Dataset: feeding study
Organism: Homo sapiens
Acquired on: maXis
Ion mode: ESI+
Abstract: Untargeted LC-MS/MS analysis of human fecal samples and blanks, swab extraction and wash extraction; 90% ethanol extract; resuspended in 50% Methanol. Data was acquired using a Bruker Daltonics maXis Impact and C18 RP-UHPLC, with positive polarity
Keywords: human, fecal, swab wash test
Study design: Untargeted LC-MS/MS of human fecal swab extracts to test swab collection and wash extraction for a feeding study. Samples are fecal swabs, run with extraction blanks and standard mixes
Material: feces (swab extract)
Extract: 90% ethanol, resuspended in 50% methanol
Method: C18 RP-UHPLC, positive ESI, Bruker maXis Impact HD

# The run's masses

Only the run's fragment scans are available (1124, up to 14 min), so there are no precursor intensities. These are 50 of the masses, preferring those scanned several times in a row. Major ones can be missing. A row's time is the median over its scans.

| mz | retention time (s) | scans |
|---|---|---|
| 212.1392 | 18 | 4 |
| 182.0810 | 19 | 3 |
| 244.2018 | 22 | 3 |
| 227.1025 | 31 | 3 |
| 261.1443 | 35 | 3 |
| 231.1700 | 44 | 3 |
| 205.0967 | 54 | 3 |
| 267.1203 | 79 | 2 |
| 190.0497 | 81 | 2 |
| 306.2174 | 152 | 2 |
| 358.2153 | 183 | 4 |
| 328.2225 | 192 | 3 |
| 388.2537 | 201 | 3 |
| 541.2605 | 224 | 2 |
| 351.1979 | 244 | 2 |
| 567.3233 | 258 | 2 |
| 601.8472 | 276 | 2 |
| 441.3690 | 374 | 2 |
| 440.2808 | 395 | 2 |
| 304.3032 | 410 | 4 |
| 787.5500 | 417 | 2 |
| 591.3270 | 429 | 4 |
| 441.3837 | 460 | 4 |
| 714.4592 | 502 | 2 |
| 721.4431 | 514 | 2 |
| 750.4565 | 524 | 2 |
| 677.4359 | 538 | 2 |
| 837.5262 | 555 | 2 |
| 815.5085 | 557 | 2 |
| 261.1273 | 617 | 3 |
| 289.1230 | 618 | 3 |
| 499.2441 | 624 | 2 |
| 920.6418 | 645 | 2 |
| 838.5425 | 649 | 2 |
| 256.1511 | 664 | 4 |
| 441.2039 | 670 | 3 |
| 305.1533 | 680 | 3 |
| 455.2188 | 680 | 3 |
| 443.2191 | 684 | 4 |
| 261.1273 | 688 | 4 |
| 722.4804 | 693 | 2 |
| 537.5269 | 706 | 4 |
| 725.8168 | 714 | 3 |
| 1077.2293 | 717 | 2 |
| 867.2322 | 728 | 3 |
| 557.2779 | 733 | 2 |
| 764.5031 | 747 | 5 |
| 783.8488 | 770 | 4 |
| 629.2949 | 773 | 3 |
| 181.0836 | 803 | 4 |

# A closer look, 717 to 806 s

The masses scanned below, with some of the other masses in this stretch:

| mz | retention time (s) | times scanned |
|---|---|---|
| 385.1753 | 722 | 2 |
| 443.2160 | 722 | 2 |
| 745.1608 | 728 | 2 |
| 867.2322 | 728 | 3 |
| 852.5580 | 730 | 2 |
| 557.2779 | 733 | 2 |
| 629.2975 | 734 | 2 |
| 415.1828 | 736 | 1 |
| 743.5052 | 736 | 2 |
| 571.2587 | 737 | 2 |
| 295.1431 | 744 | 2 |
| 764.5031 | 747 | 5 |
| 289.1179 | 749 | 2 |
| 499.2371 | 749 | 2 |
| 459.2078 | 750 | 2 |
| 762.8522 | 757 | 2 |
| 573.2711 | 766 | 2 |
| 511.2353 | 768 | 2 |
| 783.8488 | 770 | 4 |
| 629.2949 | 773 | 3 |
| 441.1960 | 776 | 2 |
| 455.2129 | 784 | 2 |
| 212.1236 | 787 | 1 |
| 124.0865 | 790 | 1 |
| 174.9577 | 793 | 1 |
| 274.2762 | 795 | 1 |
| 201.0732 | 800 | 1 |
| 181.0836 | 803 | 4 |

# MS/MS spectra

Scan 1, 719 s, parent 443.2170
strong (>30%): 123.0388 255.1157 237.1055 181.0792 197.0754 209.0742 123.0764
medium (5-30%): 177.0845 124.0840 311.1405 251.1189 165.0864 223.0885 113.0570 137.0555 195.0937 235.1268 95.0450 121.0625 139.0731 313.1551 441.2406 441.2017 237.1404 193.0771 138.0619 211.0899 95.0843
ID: Tentative composition C24H31N2O6+. The call may need more than this one scan.

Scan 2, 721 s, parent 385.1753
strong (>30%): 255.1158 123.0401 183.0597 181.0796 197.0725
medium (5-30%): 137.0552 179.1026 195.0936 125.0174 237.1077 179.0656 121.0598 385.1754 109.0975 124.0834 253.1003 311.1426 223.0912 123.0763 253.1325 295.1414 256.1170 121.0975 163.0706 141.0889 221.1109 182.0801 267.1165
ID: Neutral losses: C5H8O4 to 253.1325.

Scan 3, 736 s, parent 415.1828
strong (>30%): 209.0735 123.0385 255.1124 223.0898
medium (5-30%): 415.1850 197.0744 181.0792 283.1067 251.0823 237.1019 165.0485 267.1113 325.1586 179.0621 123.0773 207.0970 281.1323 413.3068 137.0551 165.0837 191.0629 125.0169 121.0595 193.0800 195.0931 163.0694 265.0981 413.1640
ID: Unknown.

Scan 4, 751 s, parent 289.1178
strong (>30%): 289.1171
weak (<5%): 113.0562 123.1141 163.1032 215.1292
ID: Tentative composition C15H17N2O4+.

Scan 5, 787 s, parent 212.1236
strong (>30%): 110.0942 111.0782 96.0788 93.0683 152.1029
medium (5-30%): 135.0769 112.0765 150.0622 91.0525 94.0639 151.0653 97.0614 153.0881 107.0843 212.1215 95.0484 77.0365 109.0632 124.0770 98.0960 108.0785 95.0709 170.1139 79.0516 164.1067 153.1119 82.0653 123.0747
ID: Neutral losses: C2H4O2 to 152.1029. Small ions: 98.0960 C6H12N+, 82.0653 C5H8N+.

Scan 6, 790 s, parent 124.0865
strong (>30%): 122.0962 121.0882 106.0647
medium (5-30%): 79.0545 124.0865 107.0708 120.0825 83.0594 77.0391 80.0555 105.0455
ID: Tentative composition C6H10N3+. A better scan would help confirm this. Some main peaks are unassigned, so the spectrum may be mixed.

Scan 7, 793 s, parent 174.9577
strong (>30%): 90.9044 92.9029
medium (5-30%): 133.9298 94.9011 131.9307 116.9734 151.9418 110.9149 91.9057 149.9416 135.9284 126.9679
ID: Reads as inorganic or metal-containing ion.

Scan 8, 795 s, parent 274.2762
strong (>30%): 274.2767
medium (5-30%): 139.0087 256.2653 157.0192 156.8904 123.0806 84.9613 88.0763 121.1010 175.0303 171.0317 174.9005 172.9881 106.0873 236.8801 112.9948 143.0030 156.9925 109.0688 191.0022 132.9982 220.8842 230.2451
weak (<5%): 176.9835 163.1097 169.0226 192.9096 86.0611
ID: Neutral losses: H2O to 256.2653.

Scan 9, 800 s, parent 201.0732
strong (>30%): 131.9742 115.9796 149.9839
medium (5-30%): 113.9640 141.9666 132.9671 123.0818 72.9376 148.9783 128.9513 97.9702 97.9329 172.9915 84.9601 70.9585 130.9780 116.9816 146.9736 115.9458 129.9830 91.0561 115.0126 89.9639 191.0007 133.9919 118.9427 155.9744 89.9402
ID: Reads as inorganic or metal-containing ion.

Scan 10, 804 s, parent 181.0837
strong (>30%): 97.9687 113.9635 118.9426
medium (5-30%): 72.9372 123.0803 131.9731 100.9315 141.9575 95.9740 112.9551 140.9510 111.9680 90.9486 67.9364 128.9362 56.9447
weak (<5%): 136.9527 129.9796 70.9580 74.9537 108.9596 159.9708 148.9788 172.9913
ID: Reads as inorganic or metal-containing ion.

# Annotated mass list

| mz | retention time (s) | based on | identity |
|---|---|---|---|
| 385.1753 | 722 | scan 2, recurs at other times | unassigned (perhaps background, or a peak's tail) |
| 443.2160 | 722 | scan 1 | tentatively C24H31N2O6+ |
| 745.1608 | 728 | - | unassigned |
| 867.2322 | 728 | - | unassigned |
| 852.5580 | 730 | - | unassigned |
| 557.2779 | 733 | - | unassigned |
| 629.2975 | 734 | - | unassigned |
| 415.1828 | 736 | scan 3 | unassigned |
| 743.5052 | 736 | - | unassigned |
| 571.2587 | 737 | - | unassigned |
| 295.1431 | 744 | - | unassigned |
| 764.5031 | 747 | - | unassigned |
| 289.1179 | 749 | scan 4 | tentatively C15H17N2O4+ |
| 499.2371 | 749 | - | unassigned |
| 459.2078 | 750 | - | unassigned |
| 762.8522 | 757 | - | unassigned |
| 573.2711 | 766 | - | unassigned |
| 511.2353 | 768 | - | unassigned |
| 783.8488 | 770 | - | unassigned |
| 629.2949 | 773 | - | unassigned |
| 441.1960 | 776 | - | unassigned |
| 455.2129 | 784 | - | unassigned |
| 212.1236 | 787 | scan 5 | unassigned |
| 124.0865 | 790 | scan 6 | tentatively C6H10N3+ (the spectrum may be mixed) |
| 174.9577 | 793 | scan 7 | probably an inorganic or metal-containing ion |
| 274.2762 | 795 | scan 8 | unassigned |
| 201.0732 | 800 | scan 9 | probably an inorganic or metal-containing ion |
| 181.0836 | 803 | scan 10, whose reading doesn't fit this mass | unassigned |